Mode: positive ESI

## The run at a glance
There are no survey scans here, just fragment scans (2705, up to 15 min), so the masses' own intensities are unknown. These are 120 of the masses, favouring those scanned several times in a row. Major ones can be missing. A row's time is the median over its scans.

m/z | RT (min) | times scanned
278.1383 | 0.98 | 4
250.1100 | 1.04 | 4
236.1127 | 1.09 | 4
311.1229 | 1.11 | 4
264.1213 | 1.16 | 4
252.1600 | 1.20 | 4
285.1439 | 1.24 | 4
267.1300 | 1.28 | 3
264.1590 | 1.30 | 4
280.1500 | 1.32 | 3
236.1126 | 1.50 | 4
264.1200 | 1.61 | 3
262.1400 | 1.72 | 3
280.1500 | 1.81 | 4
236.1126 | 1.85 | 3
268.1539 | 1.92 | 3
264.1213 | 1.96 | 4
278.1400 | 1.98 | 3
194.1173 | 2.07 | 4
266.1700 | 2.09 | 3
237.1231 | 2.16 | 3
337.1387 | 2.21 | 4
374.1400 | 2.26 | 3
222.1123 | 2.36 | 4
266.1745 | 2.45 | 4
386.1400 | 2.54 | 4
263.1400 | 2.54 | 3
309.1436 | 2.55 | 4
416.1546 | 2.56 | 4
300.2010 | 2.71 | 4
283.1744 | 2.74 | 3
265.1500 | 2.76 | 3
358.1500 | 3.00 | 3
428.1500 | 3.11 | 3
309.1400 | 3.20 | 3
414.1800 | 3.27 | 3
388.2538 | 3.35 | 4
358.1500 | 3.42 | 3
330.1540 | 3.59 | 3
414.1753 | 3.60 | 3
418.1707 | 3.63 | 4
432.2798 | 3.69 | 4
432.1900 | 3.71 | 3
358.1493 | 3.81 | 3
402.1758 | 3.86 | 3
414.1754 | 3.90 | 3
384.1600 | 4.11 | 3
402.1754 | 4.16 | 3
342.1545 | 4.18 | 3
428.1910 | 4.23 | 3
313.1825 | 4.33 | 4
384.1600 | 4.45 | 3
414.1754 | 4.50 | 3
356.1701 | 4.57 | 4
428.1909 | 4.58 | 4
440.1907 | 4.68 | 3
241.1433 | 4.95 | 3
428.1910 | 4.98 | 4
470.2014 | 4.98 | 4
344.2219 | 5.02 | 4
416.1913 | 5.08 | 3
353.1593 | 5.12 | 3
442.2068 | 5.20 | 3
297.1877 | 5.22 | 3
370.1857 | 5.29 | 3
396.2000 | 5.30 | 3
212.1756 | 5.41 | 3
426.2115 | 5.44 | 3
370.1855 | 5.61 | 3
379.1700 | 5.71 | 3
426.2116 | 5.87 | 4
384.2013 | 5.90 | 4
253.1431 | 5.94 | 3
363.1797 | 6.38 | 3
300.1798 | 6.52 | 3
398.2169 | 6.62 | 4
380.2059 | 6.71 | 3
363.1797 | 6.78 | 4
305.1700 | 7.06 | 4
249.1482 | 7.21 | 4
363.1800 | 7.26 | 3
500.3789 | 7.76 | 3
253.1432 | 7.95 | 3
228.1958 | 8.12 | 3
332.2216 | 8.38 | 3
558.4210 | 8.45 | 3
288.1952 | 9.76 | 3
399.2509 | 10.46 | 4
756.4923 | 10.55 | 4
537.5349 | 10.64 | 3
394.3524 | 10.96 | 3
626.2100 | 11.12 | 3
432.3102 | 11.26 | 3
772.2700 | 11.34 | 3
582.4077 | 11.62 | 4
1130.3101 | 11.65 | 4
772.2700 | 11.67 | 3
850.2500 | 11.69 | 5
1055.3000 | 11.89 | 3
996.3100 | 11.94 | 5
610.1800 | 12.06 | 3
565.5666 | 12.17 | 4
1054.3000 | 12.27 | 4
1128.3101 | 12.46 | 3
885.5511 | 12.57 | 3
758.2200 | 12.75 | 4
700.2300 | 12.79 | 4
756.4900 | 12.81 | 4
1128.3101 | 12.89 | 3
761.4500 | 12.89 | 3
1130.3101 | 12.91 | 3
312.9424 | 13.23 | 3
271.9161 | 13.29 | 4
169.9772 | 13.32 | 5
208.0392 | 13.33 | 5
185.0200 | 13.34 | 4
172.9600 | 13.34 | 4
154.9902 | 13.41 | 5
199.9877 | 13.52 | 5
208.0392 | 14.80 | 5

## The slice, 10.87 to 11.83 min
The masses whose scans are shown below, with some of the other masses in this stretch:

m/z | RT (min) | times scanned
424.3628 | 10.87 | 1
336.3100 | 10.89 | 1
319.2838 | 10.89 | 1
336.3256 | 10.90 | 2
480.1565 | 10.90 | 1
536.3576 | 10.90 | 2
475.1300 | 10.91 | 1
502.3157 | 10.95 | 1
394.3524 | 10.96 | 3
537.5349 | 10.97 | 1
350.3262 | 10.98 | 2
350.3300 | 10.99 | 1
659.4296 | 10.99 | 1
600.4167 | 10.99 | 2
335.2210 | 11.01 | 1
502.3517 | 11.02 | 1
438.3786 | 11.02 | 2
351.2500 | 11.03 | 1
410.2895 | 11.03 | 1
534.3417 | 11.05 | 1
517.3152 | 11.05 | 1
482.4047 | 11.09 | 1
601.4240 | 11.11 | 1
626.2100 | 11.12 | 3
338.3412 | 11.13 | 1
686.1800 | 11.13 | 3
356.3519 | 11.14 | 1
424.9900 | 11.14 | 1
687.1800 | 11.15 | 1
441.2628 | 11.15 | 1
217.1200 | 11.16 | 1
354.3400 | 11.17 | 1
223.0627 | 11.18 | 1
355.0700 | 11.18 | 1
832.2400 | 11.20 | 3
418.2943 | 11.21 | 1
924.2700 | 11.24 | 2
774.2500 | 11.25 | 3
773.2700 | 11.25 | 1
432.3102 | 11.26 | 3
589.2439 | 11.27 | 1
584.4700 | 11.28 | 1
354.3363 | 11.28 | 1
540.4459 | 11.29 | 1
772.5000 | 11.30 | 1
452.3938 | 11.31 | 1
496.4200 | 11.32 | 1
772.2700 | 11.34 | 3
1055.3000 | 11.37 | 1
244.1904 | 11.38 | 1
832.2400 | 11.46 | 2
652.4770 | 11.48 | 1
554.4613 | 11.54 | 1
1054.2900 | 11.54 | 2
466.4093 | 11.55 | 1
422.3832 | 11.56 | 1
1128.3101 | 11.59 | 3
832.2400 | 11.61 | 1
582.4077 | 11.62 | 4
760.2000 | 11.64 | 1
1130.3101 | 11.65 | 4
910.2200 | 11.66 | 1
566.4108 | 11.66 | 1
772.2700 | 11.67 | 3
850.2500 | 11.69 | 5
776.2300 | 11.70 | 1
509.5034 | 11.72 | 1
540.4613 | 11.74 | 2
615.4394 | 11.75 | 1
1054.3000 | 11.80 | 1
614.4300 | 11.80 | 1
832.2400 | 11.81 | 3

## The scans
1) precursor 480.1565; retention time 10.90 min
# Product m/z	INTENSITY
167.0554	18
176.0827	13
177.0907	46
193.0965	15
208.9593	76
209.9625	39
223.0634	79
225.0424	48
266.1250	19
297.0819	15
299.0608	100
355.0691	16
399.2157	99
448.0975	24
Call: No confident match or formula.

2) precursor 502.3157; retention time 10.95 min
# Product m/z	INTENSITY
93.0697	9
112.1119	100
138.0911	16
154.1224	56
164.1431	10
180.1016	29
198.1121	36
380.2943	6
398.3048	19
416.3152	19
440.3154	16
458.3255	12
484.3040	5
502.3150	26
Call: Ion formula C29H44NO6+; adduct and structure open.
Peak assignments:
- 93.0697 C7H9+
- 112.1119 C7H14N+
- 138.0911 C8H12NO+
- 154.1224 C9H16NO+
- 164.1431 C11H18N+
- 180.1016 C10H14NO2+
- 198.1121 C10H16NO3+
- 380.2943 C26H38NO+
- 398.3048 C26H40NO2+
- 416.3152 C26H42NO3+
- 440.3154 C28H42NO3+
- 458.3255 C28H44NO4+
- 484.3040 C29H42NO5+
- 502.3150 C29H44NO6+ (precursor)

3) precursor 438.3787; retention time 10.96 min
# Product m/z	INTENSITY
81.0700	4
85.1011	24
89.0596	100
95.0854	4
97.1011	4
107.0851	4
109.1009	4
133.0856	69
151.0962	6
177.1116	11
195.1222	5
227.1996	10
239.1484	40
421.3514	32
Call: Ion C23H52NO6+, likely [M+NH4]+ of C23H48O6; structure open. Class: Organooxygen compounds.
Peak assignments:
- 81.0700 C6H9+
- 85.1011 C6H13+
- 95.0854 C7H11+
- 97.1011 C7H13+
- 109.1009 C8H13+
- 151.0962 C6H15O4+
- 195.1222 C8H19O5+
- 227.1996 C14H27O2+
- 239.1484 C10H23O6+
- 421.3514 C23H49O6+

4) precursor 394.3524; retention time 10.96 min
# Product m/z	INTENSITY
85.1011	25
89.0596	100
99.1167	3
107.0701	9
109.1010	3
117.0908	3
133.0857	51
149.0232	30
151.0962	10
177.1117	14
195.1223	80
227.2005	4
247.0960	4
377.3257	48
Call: Ion C21H48NO5+, likely [M+NH4]+ of C21H44O5; structure open. Class: Organooxygen compounds.
Possible structures for C21H44O5 [M+NH4]+ (probability):
- 2-[2-[2-(2-tridecoxyethoxy)ethoxy]ethoxy]ethanol, CCCCCCCCCCCCCOCCOCCOCCOCCO (0.13)
- 2-[2-[2-(2-tridecan-7-yloxyethoxy)ethoxy]ethoxy]ethanol, CCCCCCC(CCCCCC)OCCOCCOCCOCCO (0.06)
- CCCCCCCCCCCC(C)OCCOCCOCCOCCO (in silico) (0.04)
- other (0.77)
Peak assignments:
- 85.1011 C6H13+
- 107.0701 C4H11O3+
- 151.0962 C6H15O4+
- 195.1223 C8H19O5+
- 377.3257 C21H45O5+

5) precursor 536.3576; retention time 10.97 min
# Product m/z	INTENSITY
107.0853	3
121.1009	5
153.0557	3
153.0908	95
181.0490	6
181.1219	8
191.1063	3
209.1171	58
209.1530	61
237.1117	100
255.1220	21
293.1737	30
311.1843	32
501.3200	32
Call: Tentative composition C30H50NO7+.
Peak assignments:
- 153.0908 C9H13O2+
- 181.0490 C9H9O4+
- 181.1219 C11H17O2+
- 209.1171 C12H17O3+
- 209.1530 C13H21O2+
- 237.1117 C13H17O4+
- 255.1220 C13H19O5+
- 293.1737 C17H25O4+
- 311.1843 C17H27O5+
- 501.3200 C30H45O6+

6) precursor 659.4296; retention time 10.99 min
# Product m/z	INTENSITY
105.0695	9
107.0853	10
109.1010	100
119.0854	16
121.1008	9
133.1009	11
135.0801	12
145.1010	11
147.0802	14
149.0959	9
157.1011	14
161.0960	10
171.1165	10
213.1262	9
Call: C42H58O6, seen as [M+H]+. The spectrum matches Fucoxanthin, CC(=O)OC1CC(C)(C)C(=C=CC(C)=CC=CC(C)=CC=CC=C(C)C=CC=C(C)C(=O)CC23OC2(C)CC(O)CC3(C)C)C(C)(O)C1 (MSI level 2).
Peak assignments:
- 105.0695 C8H9+
- 107.0853 C8H11+
- 109.1010 C8H13+
- 119.0854 C9H11+
- 135.0801 C9H11O+
- 147.0802 C10H11O+
- 149.0959 C10H13O+
- 157.1011 C12H13+
- 161.0960 C11H13O+
- 171.1165 C13H15+
- 213.1262 C15H17O+

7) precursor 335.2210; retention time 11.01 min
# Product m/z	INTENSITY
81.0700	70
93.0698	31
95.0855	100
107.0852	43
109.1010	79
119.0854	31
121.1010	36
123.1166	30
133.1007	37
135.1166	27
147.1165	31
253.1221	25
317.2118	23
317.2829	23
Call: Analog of FA 18:4; mass difference +58.0055, +C2H2O2. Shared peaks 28, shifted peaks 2. Formula C20H30O4, [M+H]+. The scaffold is a hypothesis.
Peak assignments:
- 81.0700 C6H9+
- 93.0698 C7H9+
- 95.0855 C7H11+
- 107.0852 C8H11+
- 109.1010 C8H13+
- 119.0854 C9H11+
- 123.1166 C9H15+
- 135.1166 C10H15+
- 147.1165 C11H15+
- 317.2118 C20H29O3+

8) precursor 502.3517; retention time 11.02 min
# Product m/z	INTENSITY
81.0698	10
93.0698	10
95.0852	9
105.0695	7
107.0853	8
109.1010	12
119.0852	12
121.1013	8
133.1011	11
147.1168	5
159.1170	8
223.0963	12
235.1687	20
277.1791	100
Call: Level 4: C30H48NO5+.
Peak assignments:
- 81.0698 C6H9+
- 93.0698 C7H9+
- 95.0852 C7H11+
- 105.0695 C8H9+
- 107.0853 C8H11+
- 109.1010 C8H13+
- 119.0852 C9H11+
- 147.1168 C11H15+
- 159.1170 C12H15+
- 223.0963 C12H15O4+
- 235.1687 C15H23O2+
- 277.1791 C17H25O3+

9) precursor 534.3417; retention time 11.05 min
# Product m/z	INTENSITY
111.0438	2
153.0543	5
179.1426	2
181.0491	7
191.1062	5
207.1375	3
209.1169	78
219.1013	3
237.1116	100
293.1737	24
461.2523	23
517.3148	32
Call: Ion C30H48NO7+, likely [M+NH4]+ of C30H44O7; structure open.
Peak assignments:
- 153.0543 C8H9O3+
- 181.0491 C9H9O4+
- 191.1062 C12H15O2+
- 209.1169 C12H17O3+
- 237.1116 C13H17O4+
- 293.1737 C17H25O4+
- 461.2523 C26H37O7+
- 517.3148 C30H45O7+

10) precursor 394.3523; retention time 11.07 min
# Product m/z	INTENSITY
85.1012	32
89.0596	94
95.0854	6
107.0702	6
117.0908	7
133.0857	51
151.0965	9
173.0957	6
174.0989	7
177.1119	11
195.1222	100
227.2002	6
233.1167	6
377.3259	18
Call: Ion C21H48NO5+, likely [M+NH4]+ of C21H44O5; structure open. Class: Organooxygen compounds.
Possible structures for C21H44O5 [M+NH4]+ (probability):
- 2-[2-[2-(2-tridecoxyethoxy)ethoxy]ethoxy]ethanol, CCCCCCCCCCCCCOCCOCCOCCOCCO (0.13)
- 2-[2-[2-(2-tridecan-7-yloxyethoxy)ethoxy]ethoxy]ethanol, CCCCCCC(CCCCCC)OCCOCCOCCOCCO (0.06)
- CCCCCCCCCCCC(C)OCCOCCOCCOCCO (in silico) (0.04)
- other (0.77)
Peak assignments:
- 85.1012 C6H13+
- 95.0854 C7H11+
- 107.0702 C4H11O3+
- 117.0908 C6H13O2+
- 151.0965 C6H15O4+
- 195.1222 C8H19O5+
- 377.3259 C21H45O5+

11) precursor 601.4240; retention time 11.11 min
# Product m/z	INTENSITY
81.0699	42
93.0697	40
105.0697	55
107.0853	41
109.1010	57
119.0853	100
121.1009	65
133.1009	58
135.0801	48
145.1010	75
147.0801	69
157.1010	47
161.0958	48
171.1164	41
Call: Ion formula C40H57O4+; adduct and structure open. Class: Prenol lipids.
Peak assignments:
- 81.0699 C6H9+
- 93.0697 C7H9+
- 105.0697 C8H9+
- 107.0853 C8H11+
- 109.1010 C8H13+
- 119.0853 C9H11+
- 135.0801 C9H11O+
- 147.0801 C10H11O+
- 157.1010 C12H13+
- 161.0958 C11H13O+
- 171.1164 C13H15+

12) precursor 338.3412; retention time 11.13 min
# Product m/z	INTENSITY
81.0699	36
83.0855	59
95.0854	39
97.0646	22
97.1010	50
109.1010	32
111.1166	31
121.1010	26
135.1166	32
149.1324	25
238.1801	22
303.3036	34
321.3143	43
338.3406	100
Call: Ion formula C22H44NO+; adduct and structure open. Class: Fatty Acyls.
Peak assignments:
- 81.0699 C6H9+
- 83.0855 C6H11+
- 95.0854 C7H11+
- 97.0646 C6H9O+
- 97.1010 C7H13+
- 109.1010 C8H13+
- 111.1166 C8H15+
- 135.1166 C10H15+
- 149.1324 C11H17+
- 303.3036 C22H39+
- 321.3143 C22H41O+
- 338.3406 C22H44NO+ (precursor)

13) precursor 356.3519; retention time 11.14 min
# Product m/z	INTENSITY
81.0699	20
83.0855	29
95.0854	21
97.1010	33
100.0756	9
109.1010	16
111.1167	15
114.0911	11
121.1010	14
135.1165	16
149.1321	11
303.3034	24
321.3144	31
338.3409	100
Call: Ion formula C22H46NO2+; adduct and structure open. Class: Fatty Acyls.
Peak assignments:
- 81.0699 C6H9+
- 83.0855 C6H11+
- 95.0854 C7H11+
- 97.1010 C7H13+
- 100.0756 C5H10NO+
- 109.1010 C8H13+
- 111.1167 C8H15+
- 114.0911 C6H12NO+
- 135.1165 C10H15+
- 149.1321 C11H17+
- 303.3034 C22H39+
- 321.3144 C22H41O+
- 338.3409 C22H44NO+

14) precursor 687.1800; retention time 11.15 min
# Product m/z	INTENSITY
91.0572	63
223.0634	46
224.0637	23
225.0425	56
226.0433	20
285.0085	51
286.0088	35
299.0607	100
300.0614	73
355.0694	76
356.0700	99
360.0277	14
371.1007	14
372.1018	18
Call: Reads as siloxane background ion.

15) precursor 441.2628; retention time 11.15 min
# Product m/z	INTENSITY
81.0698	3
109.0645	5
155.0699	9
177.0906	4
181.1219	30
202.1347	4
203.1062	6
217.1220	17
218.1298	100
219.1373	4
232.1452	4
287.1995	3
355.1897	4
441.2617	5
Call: Ion formula C27H37O5+; adduct and structure open.
Peak assignments:
- 109.0645 C7H9O+
- 155.0699 C8H11O3+
- 177.0906 C11H13O2+
- 181.1219 C11H17O2+
- 203.1062 C13H15O2+
- 217.1220 C14H17O2+
- 218.1298 C14H18O2+•
- 355.1897 C22H27O4+
- 441.2617 C27H37O5+ (precursor)

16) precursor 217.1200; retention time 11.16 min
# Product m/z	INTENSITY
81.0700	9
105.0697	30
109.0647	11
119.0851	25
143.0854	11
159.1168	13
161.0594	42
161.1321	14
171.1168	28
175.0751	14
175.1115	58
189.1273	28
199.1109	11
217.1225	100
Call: Ion formula C14H17O2+; adduct and structure open.
Peak assignments:
- 81.0700 C6H9+
- 105.0697 C8H9+
- 109.0647 C7H9O+
- 119.0851 C9H11+
- 143.0854 C11H11+
- 159.1168 C12H15+
- 161.0594 C10H9O2+
- 161.1321 C12H17+
- 171.1168 C13H15+
- 175.0751 C11H11O2+
- 175.1115 C12H15O+
- 189.1273 C13H17O+
- 199.1109 C14H15O+
- 217.1225 C14H17O2+ (precursor)

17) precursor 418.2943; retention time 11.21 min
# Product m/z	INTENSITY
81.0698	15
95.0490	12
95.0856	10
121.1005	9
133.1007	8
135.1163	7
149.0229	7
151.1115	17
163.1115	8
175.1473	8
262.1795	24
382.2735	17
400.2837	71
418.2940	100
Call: Ion formula C25H40NO4+; adduct and structure open.
Peak assignments:
- 81.0698 C6H9+
- 95.0490 C6H7O+
- 95.0856 C7H11+
- 135.1163 C10H15+
- 149.0229 C8H5O3+
- 151.1115 C10H15O+
- 163.1115 C11H15O+
- 175.1473 C13H19+
- 262.1795 C16H24NO2+
- 382.2735 C25H36NO2+
- 400.2837 C25H38NO3+
- 418.2940 C25H40NO4+ (precursor)

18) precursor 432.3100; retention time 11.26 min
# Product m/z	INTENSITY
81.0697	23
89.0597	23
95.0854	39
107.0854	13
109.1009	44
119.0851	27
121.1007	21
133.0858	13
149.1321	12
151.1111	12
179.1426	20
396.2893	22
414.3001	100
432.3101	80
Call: Ion formula C26H42NO4+; adduct and structure open.
Possible structures for C26H43NO5 [M+H-H2O]+ (probability):
- glycodeoxycholic acid, CC(CCC(=O)NCC(=O)O)C1CCC2C3CCC4CC(O)CCC4(C)C3CC(O)C12C (0.12)
- other (0.88)
Peak assignments:
- 81.0697 C6H9+
- 95.0854 C7H11+
- 107.0854 C8H11+
- 109.1009 C8H13+
- 119.0851 C9H11+
- 149.1321 C11H17+
- 151.1111 C10H15O+
- 179.1426 C12H19O+
- 396.2893 C26H38NO2+
- 414.3001 C26H40NO3+
- 432.3101 C26H42NO4+ (precursor)

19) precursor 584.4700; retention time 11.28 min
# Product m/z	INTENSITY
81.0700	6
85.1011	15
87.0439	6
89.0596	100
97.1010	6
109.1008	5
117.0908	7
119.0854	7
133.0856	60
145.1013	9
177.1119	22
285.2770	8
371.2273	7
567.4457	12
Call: Tentatively CCCCCCCCCCCCCCOCCOCCOCCOCCOCCOCCOCCOCCO or a related isomer (C30H62O9, [M+NH4]+). Class: Organooxygen compounds.
Peak assignments:
- 81.0700 C6H9+
- 85.1011 C6H13+
- 87.0439 C4H7O2+
- 89.0596 C4H9O2+
- 97.1010 C7H13+
- 109.1008 C8H13+
- 117.0908 C6H13O2+
- 119.0854 C9H11+
- 177.1119 C8H17O4+
- 371.2273 C16H35O9+
- 567.4457 C30H63O9+

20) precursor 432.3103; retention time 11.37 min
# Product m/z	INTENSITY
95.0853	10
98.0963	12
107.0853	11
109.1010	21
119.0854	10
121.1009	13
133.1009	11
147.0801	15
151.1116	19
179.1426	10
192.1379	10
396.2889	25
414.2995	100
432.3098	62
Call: Ion formula C26H42NO4+; adduct and structure open.
Peak assignments:
- 95.0853 C7H11+
- 98.0963 C6H12N+
- 107.0853 C8H11+
- 109.1010 C8H13+
- 119.0854 C9H11+
- 147.0801 C10H11O+
- 151.1116 C10H15O+
- 179.1426 C12H19O+
- 192.1379 C12H18NO+
- 396.2889 C26H38NO2+
- 414.2995 C26H40NO3+
- 432.3098 C26H42NO4+ (precursor)

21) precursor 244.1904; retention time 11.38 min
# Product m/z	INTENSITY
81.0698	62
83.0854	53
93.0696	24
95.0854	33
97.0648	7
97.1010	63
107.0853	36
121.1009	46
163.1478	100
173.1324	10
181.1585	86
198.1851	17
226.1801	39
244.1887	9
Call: Ion formula C13H26NO3+; adduct and structure open.
Peak assignments:
- 81.0698 C6H9+
- 83.0854 C6H11+
- 93.0696 C7H9+
- 95.0854 C7H11+
- 97.0648 C6H9O+
- 97.1010 C7H13+
- 107.0853 C8H11+
- 163.1478 C12H19+
- 173.1324 C13H17+
- 181.1585 C12H21O+
- 198.1851 C12H24NO+
- 226.1801 C13H24NO2+
- 244.1887 C13H26NO3+ (precursor)

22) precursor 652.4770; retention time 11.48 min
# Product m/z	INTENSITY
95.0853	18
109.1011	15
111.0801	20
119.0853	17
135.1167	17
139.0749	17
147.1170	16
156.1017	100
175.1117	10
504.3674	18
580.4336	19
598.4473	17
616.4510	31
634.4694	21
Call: Ion formula C37H66NO8+; adduct and structure open.
Peak assignments:
- 95.0853 C7H11+
- 109.1011 C8H13+
- 111.0801 C7H11O+
- 119.0853 C9H11+
- 135.1167 C10H15+
- 139.0749 C8H11O2+
- 147.1170 C11H15+
- 156.1017 C8H14NO2+
- 175.1117 C12H15O+
- 504.3674 C30H50NO5+
- 580.4336 C37H58NO4+
- 598.4473 C37H60NO5+

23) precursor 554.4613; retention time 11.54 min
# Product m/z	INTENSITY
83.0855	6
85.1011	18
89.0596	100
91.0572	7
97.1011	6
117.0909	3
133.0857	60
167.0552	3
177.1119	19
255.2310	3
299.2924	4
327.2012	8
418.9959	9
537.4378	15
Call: Ion C29H64NO8+, likely [M+NH4]+ of C29H60O8; structure open. Class: Organooxygen compounds.
Possible structures for C29H60O8 [M+NH4]+ (probability):
- CCCCCCCCCCCCCCCOCCOCCOCCOCCOCCOCCOCCO (0.48)
- other (0.52)
Peak assignments:
- 83.0855 C6H11+
- 85.1011 C6H13+
- 97.1011 C7H13+
- 327.2012 C14H31O8+

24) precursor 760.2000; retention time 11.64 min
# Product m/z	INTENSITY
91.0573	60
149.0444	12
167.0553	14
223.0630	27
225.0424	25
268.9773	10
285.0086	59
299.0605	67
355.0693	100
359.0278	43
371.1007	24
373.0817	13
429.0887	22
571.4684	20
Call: Reads as siloxane background ion.

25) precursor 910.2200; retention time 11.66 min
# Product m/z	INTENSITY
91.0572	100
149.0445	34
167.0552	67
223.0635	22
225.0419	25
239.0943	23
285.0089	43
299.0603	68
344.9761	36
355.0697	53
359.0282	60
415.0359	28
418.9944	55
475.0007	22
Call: Reads as siloxane background ion.

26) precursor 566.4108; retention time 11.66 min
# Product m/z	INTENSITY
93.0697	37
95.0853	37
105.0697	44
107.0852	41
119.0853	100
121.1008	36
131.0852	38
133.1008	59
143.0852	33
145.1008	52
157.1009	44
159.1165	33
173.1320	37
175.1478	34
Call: Small ions: 173.1320 C13H17+, 159.1165 C12H15+, 157.1009 C12H13+, 143.0852 C11H11+, 131.0852 C10H11+, 119.0853 C9H11+, 107.0852 C8H11+, 105.0697 C8H9+, 95.0853 C7H11+, 93.0697 C7H9+. Ranked ion formulas (unconfirmed): C36H57NO2P+ 0.09.

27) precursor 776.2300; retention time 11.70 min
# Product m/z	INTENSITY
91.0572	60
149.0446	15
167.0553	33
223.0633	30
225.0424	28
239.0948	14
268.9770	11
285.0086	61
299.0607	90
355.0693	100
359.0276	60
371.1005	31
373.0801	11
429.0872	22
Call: Reads as siloxane background ion.

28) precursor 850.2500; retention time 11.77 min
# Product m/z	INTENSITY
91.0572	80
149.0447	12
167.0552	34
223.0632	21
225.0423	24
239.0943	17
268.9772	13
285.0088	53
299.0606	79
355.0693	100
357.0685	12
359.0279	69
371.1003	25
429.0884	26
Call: Reads as siloxane background ion.

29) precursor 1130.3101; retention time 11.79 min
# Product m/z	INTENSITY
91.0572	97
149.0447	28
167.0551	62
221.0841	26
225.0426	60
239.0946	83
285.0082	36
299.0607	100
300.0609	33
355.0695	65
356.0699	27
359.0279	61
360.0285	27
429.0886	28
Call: Reads as siloxane background ion.

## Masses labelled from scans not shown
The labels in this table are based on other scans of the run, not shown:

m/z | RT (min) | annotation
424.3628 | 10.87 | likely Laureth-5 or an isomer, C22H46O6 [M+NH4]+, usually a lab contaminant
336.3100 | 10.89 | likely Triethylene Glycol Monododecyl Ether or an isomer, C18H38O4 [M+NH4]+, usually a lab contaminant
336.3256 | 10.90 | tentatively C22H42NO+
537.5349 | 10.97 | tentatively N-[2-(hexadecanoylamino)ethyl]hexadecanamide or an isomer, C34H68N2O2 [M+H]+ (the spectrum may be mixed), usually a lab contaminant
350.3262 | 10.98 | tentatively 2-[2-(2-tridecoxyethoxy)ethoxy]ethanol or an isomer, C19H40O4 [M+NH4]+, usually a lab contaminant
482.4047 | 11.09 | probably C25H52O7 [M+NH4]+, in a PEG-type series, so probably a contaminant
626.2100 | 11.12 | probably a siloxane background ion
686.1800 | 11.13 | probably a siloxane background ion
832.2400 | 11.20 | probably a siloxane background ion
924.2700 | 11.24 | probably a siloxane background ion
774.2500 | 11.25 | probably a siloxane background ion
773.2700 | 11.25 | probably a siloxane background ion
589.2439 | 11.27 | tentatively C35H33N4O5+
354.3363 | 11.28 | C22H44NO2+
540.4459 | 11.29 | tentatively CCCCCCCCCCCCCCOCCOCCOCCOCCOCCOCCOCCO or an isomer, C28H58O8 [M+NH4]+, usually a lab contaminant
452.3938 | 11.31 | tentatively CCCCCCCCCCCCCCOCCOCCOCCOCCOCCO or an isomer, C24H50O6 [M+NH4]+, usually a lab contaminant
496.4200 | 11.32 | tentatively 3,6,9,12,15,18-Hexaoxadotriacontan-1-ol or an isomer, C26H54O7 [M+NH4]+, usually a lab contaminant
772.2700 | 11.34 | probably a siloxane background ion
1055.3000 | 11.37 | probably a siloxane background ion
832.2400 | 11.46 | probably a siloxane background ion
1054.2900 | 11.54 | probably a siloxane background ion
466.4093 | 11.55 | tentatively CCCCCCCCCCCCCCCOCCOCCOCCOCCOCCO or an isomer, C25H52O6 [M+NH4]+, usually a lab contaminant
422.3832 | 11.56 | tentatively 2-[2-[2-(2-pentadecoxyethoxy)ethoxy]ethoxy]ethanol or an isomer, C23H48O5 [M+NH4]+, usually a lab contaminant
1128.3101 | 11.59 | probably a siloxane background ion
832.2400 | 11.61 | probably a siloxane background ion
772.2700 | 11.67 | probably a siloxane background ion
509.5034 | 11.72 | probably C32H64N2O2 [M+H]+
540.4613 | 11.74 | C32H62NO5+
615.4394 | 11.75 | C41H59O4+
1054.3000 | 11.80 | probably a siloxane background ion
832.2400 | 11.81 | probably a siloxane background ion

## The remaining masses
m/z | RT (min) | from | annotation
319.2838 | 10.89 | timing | probably [M+H]+ of the molecule that gives 336.3100 (likely Triethylene Glycol Monododecyl Ether or an isomer), usually a lab contaminant
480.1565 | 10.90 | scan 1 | not assigned
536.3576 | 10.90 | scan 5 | tentatively C30H50NO7+
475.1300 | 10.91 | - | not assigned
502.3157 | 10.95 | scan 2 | C29H44NO6+
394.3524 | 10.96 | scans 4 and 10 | probably C21H44O5 [M+NH4]+, in a PEG-type series, so probably a contaminant
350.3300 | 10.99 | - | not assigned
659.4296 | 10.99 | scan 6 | putatively Fucoxanthin, C42H58O6 [M+H]+
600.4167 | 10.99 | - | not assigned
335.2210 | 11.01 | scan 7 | probably C20H30O4 [M+H]+
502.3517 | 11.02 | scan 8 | C30H48NO5+
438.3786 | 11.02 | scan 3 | probably C23H48O6 [M+NH4]+, in a PEG-type series, so probably a contaminant
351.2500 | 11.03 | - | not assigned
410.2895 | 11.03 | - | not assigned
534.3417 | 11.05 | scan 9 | probably C30H44O7 [M+NH4]+
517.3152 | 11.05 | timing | probably [M+H]+ of the molecule that gives 534.3417 (C30H44O7)
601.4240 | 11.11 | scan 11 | C40H57O4+
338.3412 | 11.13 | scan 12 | C22H44NO+
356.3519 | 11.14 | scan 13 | C22H46NO2+
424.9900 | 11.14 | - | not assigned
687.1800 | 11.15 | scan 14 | probably a siloxane background ion
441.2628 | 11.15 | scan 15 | C27H37O5+
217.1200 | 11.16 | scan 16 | C14H17O2+
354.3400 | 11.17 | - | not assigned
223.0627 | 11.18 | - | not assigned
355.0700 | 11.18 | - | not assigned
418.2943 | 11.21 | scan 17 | C25H40NO4+
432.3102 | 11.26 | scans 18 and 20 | C26H42NO4+
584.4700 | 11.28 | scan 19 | tentatively CCCCCCCCCCCCCCOCCOCCOCCOCCOCCOCCOCCOCCO or an isomer, C30H62O9 [M+NH4]+, usually a lab contaminant
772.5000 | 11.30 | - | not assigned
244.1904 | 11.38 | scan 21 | C13H26NO3+
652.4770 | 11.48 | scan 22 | C37H66NO8+
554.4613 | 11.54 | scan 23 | probably C29H60O8 [M+NH4]+, in a PEG-type series, so probably a contaminant
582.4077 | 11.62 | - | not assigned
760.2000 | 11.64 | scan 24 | probably a siloxane background ion
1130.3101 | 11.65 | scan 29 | probably a siloxane background ion
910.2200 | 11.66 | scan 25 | probably a siloxane background ion
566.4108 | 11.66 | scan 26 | not assigned
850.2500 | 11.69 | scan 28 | probably a siloxane background ion
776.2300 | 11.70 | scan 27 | probably a siloxane background ion
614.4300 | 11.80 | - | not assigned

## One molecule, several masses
- At 10.89 min, 2 masses probably come from one molecule, likely Triethylene Glycol Monododecyl Ether or an isomer (C18H38O4), usually a lab contaminant: 336.3100 [M+NH4]+ and 319.2838 [M+H]+.
- At 11.05 min, 2 masses probably come from one molecule, C30H44O7: 534.3417 [M+NH4]+ and 517.3152 [M+H]+.